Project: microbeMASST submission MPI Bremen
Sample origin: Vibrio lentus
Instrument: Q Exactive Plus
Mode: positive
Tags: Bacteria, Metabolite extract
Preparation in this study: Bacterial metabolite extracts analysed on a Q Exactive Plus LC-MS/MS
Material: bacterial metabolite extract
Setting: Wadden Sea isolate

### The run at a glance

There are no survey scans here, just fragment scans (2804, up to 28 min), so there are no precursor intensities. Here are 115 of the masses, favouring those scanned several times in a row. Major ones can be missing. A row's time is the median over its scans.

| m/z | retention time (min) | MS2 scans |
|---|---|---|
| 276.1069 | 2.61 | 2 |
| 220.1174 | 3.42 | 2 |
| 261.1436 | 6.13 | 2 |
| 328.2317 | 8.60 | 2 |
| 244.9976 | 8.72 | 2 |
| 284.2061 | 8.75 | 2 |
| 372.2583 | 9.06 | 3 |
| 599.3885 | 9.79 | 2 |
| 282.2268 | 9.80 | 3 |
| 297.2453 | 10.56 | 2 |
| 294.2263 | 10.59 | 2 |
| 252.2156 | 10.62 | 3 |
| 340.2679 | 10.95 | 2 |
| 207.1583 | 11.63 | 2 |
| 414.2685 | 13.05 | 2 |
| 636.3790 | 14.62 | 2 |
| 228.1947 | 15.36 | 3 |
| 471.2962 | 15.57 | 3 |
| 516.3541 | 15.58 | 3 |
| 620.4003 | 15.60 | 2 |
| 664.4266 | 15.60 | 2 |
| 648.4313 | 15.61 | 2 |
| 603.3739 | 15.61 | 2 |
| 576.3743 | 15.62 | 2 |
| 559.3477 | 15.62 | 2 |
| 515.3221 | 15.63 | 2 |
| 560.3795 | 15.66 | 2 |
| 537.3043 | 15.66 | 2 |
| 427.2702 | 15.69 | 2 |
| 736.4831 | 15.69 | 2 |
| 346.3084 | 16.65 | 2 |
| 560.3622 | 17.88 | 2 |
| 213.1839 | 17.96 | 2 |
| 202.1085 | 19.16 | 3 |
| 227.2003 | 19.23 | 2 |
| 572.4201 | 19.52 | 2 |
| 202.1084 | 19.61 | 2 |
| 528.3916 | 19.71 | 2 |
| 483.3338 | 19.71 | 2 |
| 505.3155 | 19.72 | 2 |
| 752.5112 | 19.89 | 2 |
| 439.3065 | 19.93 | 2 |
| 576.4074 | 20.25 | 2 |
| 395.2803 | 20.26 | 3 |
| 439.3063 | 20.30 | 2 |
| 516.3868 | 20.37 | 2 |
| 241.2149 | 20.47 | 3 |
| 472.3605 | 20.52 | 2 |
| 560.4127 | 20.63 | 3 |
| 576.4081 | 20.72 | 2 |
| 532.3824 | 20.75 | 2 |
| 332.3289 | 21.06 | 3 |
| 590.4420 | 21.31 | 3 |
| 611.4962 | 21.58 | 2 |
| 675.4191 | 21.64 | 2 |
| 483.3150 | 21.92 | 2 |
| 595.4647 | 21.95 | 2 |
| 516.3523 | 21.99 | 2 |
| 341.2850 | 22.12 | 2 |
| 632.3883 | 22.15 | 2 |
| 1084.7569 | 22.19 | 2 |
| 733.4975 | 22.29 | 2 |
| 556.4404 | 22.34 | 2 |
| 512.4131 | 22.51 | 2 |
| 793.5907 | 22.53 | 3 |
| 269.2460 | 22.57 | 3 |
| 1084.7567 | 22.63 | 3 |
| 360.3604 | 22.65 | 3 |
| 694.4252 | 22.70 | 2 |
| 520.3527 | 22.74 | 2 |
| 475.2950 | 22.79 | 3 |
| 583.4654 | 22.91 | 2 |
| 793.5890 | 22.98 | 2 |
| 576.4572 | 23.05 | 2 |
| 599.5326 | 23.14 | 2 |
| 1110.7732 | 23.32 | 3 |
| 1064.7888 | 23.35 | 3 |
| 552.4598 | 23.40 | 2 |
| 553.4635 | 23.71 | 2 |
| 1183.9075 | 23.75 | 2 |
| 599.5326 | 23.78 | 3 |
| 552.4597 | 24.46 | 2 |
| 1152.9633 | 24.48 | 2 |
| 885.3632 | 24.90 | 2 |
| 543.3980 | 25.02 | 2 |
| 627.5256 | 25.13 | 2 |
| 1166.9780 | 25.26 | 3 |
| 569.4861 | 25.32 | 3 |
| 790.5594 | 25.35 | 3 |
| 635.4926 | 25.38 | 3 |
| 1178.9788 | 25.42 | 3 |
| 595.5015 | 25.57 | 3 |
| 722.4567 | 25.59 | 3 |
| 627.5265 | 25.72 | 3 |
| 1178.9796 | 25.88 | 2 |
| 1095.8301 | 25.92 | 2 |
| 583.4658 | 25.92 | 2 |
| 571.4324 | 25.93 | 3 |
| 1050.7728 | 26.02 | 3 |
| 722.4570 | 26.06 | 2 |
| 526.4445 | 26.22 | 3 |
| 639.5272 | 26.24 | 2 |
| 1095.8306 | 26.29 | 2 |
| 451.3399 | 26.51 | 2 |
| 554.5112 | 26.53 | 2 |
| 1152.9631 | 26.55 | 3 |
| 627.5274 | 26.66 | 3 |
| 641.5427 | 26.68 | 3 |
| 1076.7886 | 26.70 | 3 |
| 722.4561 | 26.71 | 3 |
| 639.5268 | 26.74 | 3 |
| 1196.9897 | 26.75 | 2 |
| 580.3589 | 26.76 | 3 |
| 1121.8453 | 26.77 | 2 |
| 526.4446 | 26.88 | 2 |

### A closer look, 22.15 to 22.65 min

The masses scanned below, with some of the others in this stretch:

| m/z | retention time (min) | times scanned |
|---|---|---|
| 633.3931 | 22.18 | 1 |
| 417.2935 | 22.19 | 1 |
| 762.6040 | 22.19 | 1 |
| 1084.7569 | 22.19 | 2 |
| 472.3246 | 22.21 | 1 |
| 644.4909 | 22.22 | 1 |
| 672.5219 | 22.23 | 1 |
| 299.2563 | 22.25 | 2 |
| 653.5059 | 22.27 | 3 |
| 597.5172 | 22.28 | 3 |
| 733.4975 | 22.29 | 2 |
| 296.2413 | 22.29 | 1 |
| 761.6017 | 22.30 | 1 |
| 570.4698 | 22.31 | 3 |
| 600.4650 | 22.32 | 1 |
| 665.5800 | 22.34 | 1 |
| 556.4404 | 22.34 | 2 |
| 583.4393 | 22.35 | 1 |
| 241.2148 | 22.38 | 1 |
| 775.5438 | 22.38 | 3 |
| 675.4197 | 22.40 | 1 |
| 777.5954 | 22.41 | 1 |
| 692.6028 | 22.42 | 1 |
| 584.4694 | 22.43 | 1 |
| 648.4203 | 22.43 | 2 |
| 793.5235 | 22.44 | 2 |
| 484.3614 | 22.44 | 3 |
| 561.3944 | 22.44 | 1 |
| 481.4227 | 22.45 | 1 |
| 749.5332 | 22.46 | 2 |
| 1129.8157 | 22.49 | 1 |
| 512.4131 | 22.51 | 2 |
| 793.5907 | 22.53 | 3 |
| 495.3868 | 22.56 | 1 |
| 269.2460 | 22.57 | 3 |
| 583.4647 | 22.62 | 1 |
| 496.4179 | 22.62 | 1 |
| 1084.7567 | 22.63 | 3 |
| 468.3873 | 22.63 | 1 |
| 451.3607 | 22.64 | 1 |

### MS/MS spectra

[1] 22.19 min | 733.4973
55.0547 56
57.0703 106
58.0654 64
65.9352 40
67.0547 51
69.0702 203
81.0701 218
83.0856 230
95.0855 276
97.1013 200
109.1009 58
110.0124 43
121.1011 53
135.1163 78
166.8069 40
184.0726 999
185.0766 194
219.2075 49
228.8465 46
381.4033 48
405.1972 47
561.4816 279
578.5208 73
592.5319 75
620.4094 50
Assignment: Small ions: 135.1163 C10H15+, 121.1011 C9H13+, 109.1009 C8H13+, 97.1013 C7H13+, 95.0855 C7H11+, 83.0856 C6H11+, 81.0701 C6H9+, 69.0702 C5H9+, 67.0547 C5H7+, 58.0654 C3H8N+, 57.0703 C4H9+, 55.0547 C4H7+. Candidate ion formulas, none certain: C41H69N2O9+ 0.11. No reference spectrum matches.

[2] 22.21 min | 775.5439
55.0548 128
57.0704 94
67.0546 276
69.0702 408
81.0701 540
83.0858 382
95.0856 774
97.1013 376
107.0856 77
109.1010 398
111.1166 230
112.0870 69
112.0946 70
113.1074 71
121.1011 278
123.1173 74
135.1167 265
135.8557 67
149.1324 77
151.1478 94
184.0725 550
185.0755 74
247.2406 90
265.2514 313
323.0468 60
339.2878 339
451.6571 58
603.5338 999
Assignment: Small ions: 151.1478 C11H19+, 149.1324 C11H17+, 135.1167 C10H15+, 123.1173 C9H15+, 121.1011 C9H13+, 113.1074 C6H13N2+, 112.0870 C5H10N3+, 111.1166 C8H15+, 109.1010 C8H13+, 107.0856 C8H11+, 97.1013 C7H13+, 95.0856 C7H11+, 83.0858 C6H11+, 81.0701 C6H9+, 69.0702 C5H9+, 67.0546 C5H7+, 57.0704 C4H9+, 55.0548 C4H7+. No confident formula. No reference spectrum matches.

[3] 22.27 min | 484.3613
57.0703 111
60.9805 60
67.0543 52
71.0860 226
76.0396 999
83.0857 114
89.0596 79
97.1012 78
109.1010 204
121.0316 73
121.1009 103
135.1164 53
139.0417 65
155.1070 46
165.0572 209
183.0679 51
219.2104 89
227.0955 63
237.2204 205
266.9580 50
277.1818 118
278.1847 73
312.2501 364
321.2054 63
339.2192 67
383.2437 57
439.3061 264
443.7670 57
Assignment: C27H50NO6+; most likely C27H49NO6 as [M+H]+. No structure assigned. Confidence 0.75.
Peak formulas, by exact mass: 57.0703 C4H9+; 67.0543 C5H7+; 71.0860 C5H11+; 76.0396 C2H6NO2+; 83.0857 C6H11+; 97.1012 C7H13+; 109.1010 C8H13+; 121.1009 C9H13+; 135.1164 C10H15+; 155.1070 C9H15O2+; 165.0572 C12H7N+•; 219.2104 C16H27+; 237.2204 C16H29O+; 383.2437 C21H35O6+ (C6H15N lost); 439.3061 C25H43O6+ (C2H7N lost)

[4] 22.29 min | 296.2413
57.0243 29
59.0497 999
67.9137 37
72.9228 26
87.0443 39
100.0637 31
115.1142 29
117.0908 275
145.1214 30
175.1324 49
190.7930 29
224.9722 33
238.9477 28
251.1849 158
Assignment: Ion formula probably C14H34NO5+. Confidence 0.71.
Peak formulas, by exact mass: 59.0497 C3H7O+; 117.0908 C6H13O2+; 251.1849 C12H27O5+ (C2H7N lost)
Possible structures for C14H30O5 [M+NH4]+ (probability): CCOCC(C)OCC(C)OCC(C)OCC(C)O 27%; 2-[2-[2-(2-ethoxypropoxy)propoxy]propoxy]propan-1-ol, CCOC(C)COC(C)COC(C)COC(C)CO 8%; CCOCCCOCCCOCCCOCCCO (in silico) 3%; other 62%

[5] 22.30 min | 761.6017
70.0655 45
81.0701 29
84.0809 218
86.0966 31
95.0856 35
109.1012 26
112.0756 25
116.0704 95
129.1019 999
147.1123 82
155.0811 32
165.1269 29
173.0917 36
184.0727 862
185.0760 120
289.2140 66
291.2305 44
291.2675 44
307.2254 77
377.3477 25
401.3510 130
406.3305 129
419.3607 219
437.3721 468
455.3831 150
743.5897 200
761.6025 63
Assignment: Small ions: 147.1123 C6H15N2O2+, 129.1019 C6H13N2O+, 116.0704 C5H10NO2+, 84.0809 C5H10N+. No confident formula. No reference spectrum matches.

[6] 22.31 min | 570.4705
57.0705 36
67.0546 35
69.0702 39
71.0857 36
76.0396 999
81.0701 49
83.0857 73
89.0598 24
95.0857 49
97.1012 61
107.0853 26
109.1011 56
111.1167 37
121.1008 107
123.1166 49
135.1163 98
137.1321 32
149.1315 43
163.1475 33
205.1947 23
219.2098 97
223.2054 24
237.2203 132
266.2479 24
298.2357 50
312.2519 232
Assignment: C33H64NO6+; most likely C33H63NO6 as [M+H]+. No structure assigned. Confidence 0.80.
Peak formulas, by exact mass: 76.0396 C2H6NO2+; 81.0701 C6H9+; 83.0857 C6H11+; 95.0857 C7H11+; 97.1012 C7H13+; 109.1011 C8H13+; 121.1008 C9H13+; 123.1166 C9H15+; 135.1163 C10H15+; 149.1315 C11H17+; 219.2098 C16H27+; 237.2203 C16H29O+; 312.2519 C18H34NO3+

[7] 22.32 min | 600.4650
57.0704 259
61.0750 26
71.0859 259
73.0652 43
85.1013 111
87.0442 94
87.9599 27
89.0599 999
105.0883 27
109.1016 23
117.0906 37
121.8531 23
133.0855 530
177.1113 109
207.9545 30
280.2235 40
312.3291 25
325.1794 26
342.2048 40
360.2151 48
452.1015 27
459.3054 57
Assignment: [M+NH4]+ of Polidocanol (C30H62O10); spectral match. CCCCCCCCCCCCOCCOCCOCCOCCOCCOCCOCCOCCOCCO The spectrum does not place double bonds or branches.
Peak formulas, by exact mass: 57.0704 C4H9+; 71.0859 C5H11+; 73.0652 C4H9O+; 85.1013 C6H13+; 89.0599 C4H9O2+; 117.0906 C6H13O2+; 133.0855 C6H13O3+; 177.1113 C8H17O4+

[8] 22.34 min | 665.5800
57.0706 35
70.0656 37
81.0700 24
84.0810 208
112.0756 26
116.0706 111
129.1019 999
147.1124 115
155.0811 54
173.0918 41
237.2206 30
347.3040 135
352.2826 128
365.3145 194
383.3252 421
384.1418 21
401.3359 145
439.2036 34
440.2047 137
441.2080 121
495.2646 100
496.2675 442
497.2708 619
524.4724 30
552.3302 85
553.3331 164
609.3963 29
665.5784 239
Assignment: C40H77N2O5+; most likely C40H76N2O5 as [M+H]+. No structure assigned. Confidence 0.86. Class: Carboxylic acids and derivatives. This scan alone may not settle the call.
Peak formulas, by exact mass: 84.0810 C5H10N+; 116.0706 C5H10NO2+; 129.1019 C6H13N2O+; 147.1124 C6H15N2O2+; 155.0811 C7H11N2O2+; 173.0918 C7H13N2O3+; 347.3040 C22H39N2O+; 365.3145 C22H41N2O2+; 383.3252 C22H43N2O3+; 401.3359 C22H45N2O4+; 665.5784 C40H77N2O5+ (precursor)
Possible structures for C40H76N2O5 [M+H]+ (probability): CCCCCCCCCCCCCC(CC(=O)NC(CCCN)C(=O)O)OC(=O)CCCCCCCCCC1CC1CCCCCC 15%; CCCCCCC=CCCCCCCCC(=O)OC(CCCCCCCCCC)CCCCCCCC(=O)NC(CCCN)C(=O)O 6%; CCCCCCCCCC=CCCCCCCCC(=O)OC(CCCCCCCC)CCCCCCC(=O)NC(CCCN)C(=O)O 5%; other 74%

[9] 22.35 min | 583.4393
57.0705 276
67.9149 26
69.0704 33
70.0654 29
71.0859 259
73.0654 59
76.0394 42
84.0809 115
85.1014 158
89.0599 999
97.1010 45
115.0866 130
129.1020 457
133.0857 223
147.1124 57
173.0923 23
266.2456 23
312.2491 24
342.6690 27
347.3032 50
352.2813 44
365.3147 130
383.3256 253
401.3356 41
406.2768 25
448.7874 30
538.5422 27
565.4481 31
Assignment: Appears at about the same time as scan 7, and together they fit one molecule, C30H62O10, as [M+NH4]+ there and [M+H]+ here. From this scan alone: Small ions: 147.1124 C6H15N2O2+, 133.0857 C6H13O3+, 129.1020 C6H13N2O+, 115.0866 C5H11N2O+, 89.0599 C4H9O2+, 85.1014 C6H13+, 84.0809 C5H10N+, 71.0859 C5H11+. No confident formula. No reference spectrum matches.

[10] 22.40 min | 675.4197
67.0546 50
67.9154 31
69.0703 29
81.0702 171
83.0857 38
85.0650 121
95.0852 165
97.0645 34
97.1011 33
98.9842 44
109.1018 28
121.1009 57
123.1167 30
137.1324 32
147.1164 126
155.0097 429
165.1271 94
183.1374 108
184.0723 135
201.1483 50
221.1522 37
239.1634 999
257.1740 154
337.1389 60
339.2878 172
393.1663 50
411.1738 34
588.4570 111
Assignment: Small ions: 165.1271 C11H17O+, 147.1164 C11H15+, 121.1009 C9H13+, 95.0852 C7H11+, 85.0650 C5H9O+, 81.0702 C6H9+, 67.0546 C5H7+. Candidate ion formulas, none certain: C35H64O10P+ 0.50. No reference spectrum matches.

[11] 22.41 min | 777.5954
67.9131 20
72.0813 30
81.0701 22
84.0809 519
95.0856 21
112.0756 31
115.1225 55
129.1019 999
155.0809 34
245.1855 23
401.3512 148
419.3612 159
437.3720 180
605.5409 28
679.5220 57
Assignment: Small ions: 129.1019 C6H13N2O+, 115.1225 C6H15N2+, 84.0809 C5H10N+. No confident formula. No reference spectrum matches.

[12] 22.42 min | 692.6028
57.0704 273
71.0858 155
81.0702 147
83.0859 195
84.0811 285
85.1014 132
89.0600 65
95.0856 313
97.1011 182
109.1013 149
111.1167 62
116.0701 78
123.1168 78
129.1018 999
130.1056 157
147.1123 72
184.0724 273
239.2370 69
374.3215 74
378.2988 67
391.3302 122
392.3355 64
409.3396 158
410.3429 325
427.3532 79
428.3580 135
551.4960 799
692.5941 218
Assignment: Small ions: 147.1123 C6H15N2O2+, 129.1018 C6H13N2O+, 123.1168 C9H15+, 116.0701 C5H10NO2+, 111.1167 C8H15+, 109.1013 C8H13+, 97.1011 C7H13+, 95.0856 C7H11+, 89.0600 C4H9O2+, 85.1014 C6H13+, 84.0811 C5H10N+, 83.0859 C6H11+, 81.0702 C6H9+, 71.0858 C5H11+, 57.0704 C4H9+. No confident formula. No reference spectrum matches.

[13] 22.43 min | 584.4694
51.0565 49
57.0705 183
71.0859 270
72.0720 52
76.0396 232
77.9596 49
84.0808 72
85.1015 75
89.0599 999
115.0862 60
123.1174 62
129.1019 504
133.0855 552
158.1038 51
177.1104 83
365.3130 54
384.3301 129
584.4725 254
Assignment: Ion formula C30H66NO9+; adduct and structure open. Confidence 1.00.
Peak formulas, by exact mass: 57.0705 C4H9+; 71.0859 C5H11+; 85.1015 C6H13+; 89.0599 C4H9O2+; 123.1174 C9H15+; 133.0855 C6H13O3+; 584.4725 C30H66NO9+ (precursor)

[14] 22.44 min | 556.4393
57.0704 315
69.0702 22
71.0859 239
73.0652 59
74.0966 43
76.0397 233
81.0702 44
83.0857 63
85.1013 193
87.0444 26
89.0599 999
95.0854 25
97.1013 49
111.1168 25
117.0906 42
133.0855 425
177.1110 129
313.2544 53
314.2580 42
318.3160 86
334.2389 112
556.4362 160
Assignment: Ion formula C28H62NO9+; adduct and structure open. Confidence 1.00. Class: Organooxygen compounds.
Peak formulas, by exact mass: 57.0704 C4H9+; 71.0859 C5H11+; 73.0652 C4H9O+; 81.0702 C6H9+; 83.0857 C6H11+; 85.1013 C6H13+; 89.0599 C4H9O2+; 97.1013 C7H13+; 117.0906 C6H13O2+; 133.0855 C6H13O3+; 177.1110 C8H17O4+; 556.4362 C28H62NO9+ (precursor)

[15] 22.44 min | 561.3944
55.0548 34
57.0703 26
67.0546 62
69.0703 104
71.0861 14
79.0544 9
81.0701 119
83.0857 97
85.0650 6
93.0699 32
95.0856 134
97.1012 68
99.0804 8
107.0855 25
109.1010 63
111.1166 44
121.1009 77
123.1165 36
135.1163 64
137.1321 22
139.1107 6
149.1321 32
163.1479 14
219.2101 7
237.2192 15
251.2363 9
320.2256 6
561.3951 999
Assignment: Tentatively Octaethylene glycol monododecyl ether, CCCCCCCCCCCCOCCOCCOCCOCCOCCOCCOCCOCCO or a related isomer (C28H58O9, [M+Na]+). This ion alone may not settle the call. Confidence 0.70.
Peak formulas, by exact mass: 55.0548 C4H7+; 57.0703 C4H9+; 67.0546 C5H7+; 69.0703 C5H9+; 71.0861 C5H11+; 79.0544 C6H7+; 81.0701 C6H9+; 83.0857 C6H11+; 85.0650 C5H9O+; 93.0699 C7H9+; 95.0856 C7H11+; 97.1012 C7H13+; 99.0804 C6H11O+; 107.0855 C8H11+; 109.1010 C8H13+; 111.1166 C8H15+; 121.1009 C9H13+; 123.1165 C9H15+; 135.1163 C10H15+; 137.1321 C10H17+; 139.1107 C9H15O+; 149.1321 C11H17+; 163.1479 C12H19+; 219.2101 C16H27+; 237.2192 C14H30NaO+; 251.2363 C17H31O+; 561.3951 C28H58NaO9+ (precursor)

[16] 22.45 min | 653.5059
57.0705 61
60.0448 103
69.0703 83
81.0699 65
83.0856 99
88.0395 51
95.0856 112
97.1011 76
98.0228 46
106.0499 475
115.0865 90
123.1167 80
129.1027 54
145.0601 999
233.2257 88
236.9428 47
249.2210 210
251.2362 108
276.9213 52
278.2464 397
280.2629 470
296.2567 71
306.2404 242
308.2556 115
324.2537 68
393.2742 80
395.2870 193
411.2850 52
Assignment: C37H69N2O7+; most likely C37H68N2O7 as [M+H]+. No structure assigned. Confidence 0.98.
Peak formulas, by exact mass: 57.0705 C4H9+; 60.0448 C2H6NO+; 69.0703 C5H9+; 81.0699 C6H9+; 83.0856 C6H11+; 88.0395 C3H6NO2+; 95.0856 C7H11+; 97.1011 C7H13+; 98.0228 C4H4NO2+; 106.0499 C3H8NO3+; 115.0865 C5H11N2O+; 123.1167 C9H15+; 129.1027 C6H13N2O+; 145.0601 C5H9N2O3+; 233.2257 C17H29+; 249.2210 C17H29O+; 251.2362 C17H31O+; 278.2464 C18H32NO+; 280.2629 C18H34NO+; 324.2537 C19H34NO3+; 393.2742 C22H37N2O4+; 411.2850 C22H39N2O5+
Possible structures for C37H68N2O7 [M+H]+ (probability): CC(C)CCCCCCCC=CCCC(=O)OC(CCCCCCCCCCCC(C)C)CC(=O)NCC(=O)NC(CO)C(=O)O 25%; CCCCCC=CCCCCCCCC(=O)OC(CCCCCCCC)CCCCCCCC(=O)NCC(=O)NC(CO)C(=O)O 12%; other 63%

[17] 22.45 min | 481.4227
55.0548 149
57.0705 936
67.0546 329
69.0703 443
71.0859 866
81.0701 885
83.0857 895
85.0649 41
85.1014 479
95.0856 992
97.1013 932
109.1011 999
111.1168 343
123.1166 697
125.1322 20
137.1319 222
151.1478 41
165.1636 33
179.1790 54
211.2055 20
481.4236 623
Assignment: Ion formula probably C30H57O4+.
Peak formulas, by exact mass: 55.0548 C4H7+; 57.0705 C4H9+; 67.0546 C5H7+; 69.0703 C5H9+; 71.0859 C5H11+; 81.0701 C6H9+; 83.0857 C6H11+; 85.0649 C5H9O+; 85.1014 C6H13+; 95.0856 C7H11+; 97.1013 C7H13+; 109.1011 C8H13+; 111.1168 C8H15+; 123.1166 C9H15+; 137.1319 C10H17+; 151.1478 C11H19+; 179.1790 C13H23+; 481.4236 C30H57O4+ (precursor)

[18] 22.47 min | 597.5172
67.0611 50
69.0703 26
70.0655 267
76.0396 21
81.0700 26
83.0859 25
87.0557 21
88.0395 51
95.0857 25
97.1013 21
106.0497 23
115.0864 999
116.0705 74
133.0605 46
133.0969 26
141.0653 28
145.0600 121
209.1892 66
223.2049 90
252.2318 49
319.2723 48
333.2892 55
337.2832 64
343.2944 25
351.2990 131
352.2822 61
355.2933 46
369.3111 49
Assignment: C35H69N2O5+; most likely C35H68N2O5 as [M+H]+. No structure assigned. Confidence 0.96. Class: Carboxylic acids and derivatives.
Peak formulas, by exact mass: 70.0655 C4H8N+; 88.0395 C3H6NO2+; 115.0864 C5H11N2O+; 116.0705 C5H10NO2+; 133.0605 C4H9N2O3+; 145.0600 C5H9N2O3+; 209.1892 C14H25O+; 223.2049 C15H27O+; 252.2318 C16H30NO+; 337.2832 C20H37N2O2+; 351.2990 C21H39N2O2+; 369.3111 C21H41N2O3+
Possible structures for C35H68N2O5 [M+H]+ (probability): CCCCCCCCCCCCC(CC(=O)NC(CCCN)C(=O)O)OC(=O)CCCCCCCCCCCC(C)C (in silico) 10%; CC(C)CCCCCCCCCCCC(=O)OC(CCCCCCCCCC(C)C)CC(=O)NC(CCCN)C(=O)O (in silico) 5%; CCCCCCCCCCCCCCC(=O)OC(CCCCCCC)CCCCCCC(=O)NC(CCCN)C(=O)O 3%; 5-amino-2-(9-undecanoyloxynonadecanoylamino)pentanoic acid, CCCCCCCCCCC(=O)OC(CCCCCCCCCC)CCCCCCCC(=O)NC(CCCN)C(=O)O 3%; other 79%

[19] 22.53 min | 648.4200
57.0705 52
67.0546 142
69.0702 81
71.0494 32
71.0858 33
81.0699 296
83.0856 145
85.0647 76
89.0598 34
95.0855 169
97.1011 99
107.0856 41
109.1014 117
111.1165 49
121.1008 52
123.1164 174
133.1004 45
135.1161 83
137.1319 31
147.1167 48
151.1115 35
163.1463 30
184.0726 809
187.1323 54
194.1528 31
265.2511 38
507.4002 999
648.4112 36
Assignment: Small ions: 135.1161 C10H15+, 123.1164 C9H15+, 121.1008 C9H13+, 109.1014 C8H13+, 97.1011 C7H13+, 95.0855 C7H11+, 85.0647 C5H9O+, 83.0856 C6H11+, 81.0699 C6H9+, 69.0702 C5H9+, 67.0546 C5H7+. No confident formula. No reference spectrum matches.

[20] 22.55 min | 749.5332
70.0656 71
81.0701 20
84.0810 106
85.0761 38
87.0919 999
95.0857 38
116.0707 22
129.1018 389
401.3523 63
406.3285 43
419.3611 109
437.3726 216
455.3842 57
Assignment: Small ions: 129.1018 C6H13N2O+, 87.0919 C4H11N2+, 84.0810 C5H10N+, 70.0656 C4H8N+. No confident formula. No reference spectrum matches.

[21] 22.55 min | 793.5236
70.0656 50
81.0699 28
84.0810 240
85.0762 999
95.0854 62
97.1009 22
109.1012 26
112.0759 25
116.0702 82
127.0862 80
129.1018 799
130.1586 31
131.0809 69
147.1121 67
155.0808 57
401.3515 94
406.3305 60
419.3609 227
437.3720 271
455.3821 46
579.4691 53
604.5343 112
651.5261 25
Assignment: Small ions: 147.1121 C6H15N2O2+, 131.0809 C5H11N2O2+, 129.1018 C6H13N2O+, 127.0862 C6H11N2O+, 116.0702 C5H10NO2+, 95.0854 C7H11+, 85.0762 C4H9N2+, 84.0810 C5H10N+. No confident formula. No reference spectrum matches.

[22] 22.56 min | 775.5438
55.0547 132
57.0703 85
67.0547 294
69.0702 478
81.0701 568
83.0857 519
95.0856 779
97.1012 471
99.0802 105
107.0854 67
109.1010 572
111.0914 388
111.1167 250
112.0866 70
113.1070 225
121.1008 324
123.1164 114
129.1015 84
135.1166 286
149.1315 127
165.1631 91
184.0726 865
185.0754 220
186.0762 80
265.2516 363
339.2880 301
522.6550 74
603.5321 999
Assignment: Small ions: 165.1631 C12H21+, 135.1166 C10H15+, 123.1164 C9H15+, 121.1008 C9H13+, 113.1070 C6H13N2+, 112.0866 C5H10N3+, 111.1167 C8H15+, 111.0914 C6H11N2+, 109.1010 C8H13+, 107.0854 C8H11+, 99.0802 C6H11O+, 97.1012 C7H13+, 95.0856 C7H11+, 83.0857 C6H11+, 81.0701 C6H9+, 69.0702 C5H9+, 67.0547 C5H7+, 57.0703 C4H9+, 55.0547 C4H7+. No confident formula. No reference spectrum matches.

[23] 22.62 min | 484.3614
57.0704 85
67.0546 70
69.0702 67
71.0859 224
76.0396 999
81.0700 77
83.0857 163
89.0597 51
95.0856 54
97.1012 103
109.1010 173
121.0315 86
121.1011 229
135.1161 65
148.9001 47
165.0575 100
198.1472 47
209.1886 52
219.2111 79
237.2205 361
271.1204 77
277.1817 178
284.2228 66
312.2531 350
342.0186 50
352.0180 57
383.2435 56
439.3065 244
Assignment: C27H50NO6+; most likely C27H49NO6 as [M+H]+. No structure assigned. Confidence 0.77.
Peak formulas, by exact mass: 57.0704 C4H9+; 67.0546 C5H7+; 69.0702 C5H9+; 71.0859 C5H11+; 76.0396 C2H6NO2+; 81.0700 C6H9+; 83.0857 C6H11+; 95.0856 C7H11+; 97.1012 C7H13+; 109.1010 C8H13+; 121.1011 C9H13+; 135.1161 C10H15+; 165.0575 C12H7N+•; 219.2111 C16H27+; 237.2205 C16H29O+; 284.2228 C16H30NO3+; 312.2531 C18H34NO3+ (C9H16O3 lost); 383.2435 C21H35O6+ (C6H15N lost); 439.3065 C25H43O6+ (C2H7N lost)

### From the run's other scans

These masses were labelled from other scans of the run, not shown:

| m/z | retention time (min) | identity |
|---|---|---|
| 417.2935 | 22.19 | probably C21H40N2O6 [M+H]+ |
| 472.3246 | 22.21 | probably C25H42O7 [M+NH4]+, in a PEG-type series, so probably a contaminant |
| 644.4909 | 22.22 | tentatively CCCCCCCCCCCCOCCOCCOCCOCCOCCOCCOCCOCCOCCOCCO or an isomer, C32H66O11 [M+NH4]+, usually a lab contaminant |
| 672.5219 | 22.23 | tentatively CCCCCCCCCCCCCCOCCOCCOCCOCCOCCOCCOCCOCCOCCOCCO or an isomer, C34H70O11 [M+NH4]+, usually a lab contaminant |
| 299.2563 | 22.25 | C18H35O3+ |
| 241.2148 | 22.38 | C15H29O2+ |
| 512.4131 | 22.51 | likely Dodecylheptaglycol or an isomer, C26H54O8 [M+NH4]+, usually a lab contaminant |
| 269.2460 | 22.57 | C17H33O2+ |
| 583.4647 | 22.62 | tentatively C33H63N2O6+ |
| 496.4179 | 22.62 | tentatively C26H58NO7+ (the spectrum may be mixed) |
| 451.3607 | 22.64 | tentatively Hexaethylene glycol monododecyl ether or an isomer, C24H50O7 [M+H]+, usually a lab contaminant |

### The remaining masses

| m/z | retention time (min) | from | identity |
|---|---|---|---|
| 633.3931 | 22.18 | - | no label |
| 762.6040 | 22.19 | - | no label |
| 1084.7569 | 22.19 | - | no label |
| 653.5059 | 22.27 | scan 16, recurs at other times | probably C37H68N2O7 [M+H]+ (perhaps background, or a peak's tail) |
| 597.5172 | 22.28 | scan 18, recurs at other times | probably C35H68N2O5 [M+H]+ (perhaps background, or a peak's tail) |
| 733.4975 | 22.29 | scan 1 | no label |
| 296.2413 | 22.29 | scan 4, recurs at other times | tentatively C14H34NO5+ (perhaps background, or a peak's tail) |
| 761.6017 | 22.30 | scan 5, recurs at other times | no label (perhaps background, or a peak's tail) |
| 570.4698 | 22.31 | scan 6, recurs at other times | probably C33H63NO6 [M+H]+ (perhaps background, or a peak's tail) |
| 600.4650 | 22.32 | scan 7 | putatively Polidocanol or an isomer, C30H62O10 [M+NH4]+, usually a lab contaminant |
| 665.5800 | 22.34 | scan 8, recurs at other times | probably C40H76N2O5 [M+H]+ (perhaps background, or a peak's tail) |
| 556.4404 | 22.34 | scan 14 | C28H62NO9+, in a PEG-type series, so probably a contaminant |
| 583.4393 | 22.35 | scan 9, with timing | probably [M+H]+ of the molecule that gives 600.4650 (putatively Polidocanol or an isomer), usually a lab contaminant |
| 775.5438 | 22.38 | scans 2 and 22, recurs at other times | no label (perhaps background, or a peak's tail) |
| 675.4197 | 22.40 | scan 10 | no label |
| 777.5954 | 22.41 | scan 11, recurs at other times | no label (perhaps background, or a peak's tail) |
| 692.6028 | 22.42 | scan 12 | no label |
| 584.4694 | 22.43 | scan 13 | C30H66NO9+ |
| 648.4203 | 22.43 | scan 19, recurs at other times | no label (perhaps background, or a peak's tail) |
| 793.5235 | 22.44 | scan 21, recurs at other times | no label (perhaps background, or a peak's tail) |
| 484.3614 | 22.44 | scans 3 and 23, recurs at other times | probably C27H49NO6 [M+H]+ (perhaps background, or a peak's tail) |
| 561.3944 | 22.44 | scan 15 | tentatively Octaethylene glycol monododecyl ether or an isomer, C28H58O9 [M+Na]+, usually a lab contaminant |
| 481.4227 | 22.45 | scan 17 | tentatively C30H57O4+ |
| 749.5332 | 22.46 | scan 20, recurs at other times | no label (perhaps background, or a peak's tail) |
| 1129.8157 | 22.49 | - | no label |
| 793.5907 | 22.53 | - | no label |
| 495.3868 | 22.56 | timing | probably [M+H]+ of the molecule that gives 512.4131 (likely Dodecylheptaglycol or an isomer), usually a lab contaminant |
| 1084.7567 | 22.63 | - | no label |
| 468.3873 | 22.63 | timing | probably [M+NH4]+ of the molecule that gives 451.3607 (tentatively Hexaethylene glycol monododecyl ether or an isomer), usually a lab contaminant |

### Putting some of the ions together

- At 22.32 min, 2 masses probably come from one molecule, putatively Polidocanol or an isomer (C30H62O10), usually a lab contaminant: 600.4650 [M+NH4]+ and 583.4393 [M+H]+.
- At 22.51 min, 2 masses probably come from one molecule, likely Dodecylheptaglycol or an isomer (C26H54O8), usually a lab contaminant: 512.4131 [M+NH4]+ and 495.3868 [M+H]+.
- At 22.64 min, 2 masses probably come from one molecule, tentatively Hexaethylene glycol monododecyl ether or an isomer (C24H50O7), usually a lab contaminant: 451.3607 [M+H]+ and 468.3873 [M+NH4]+.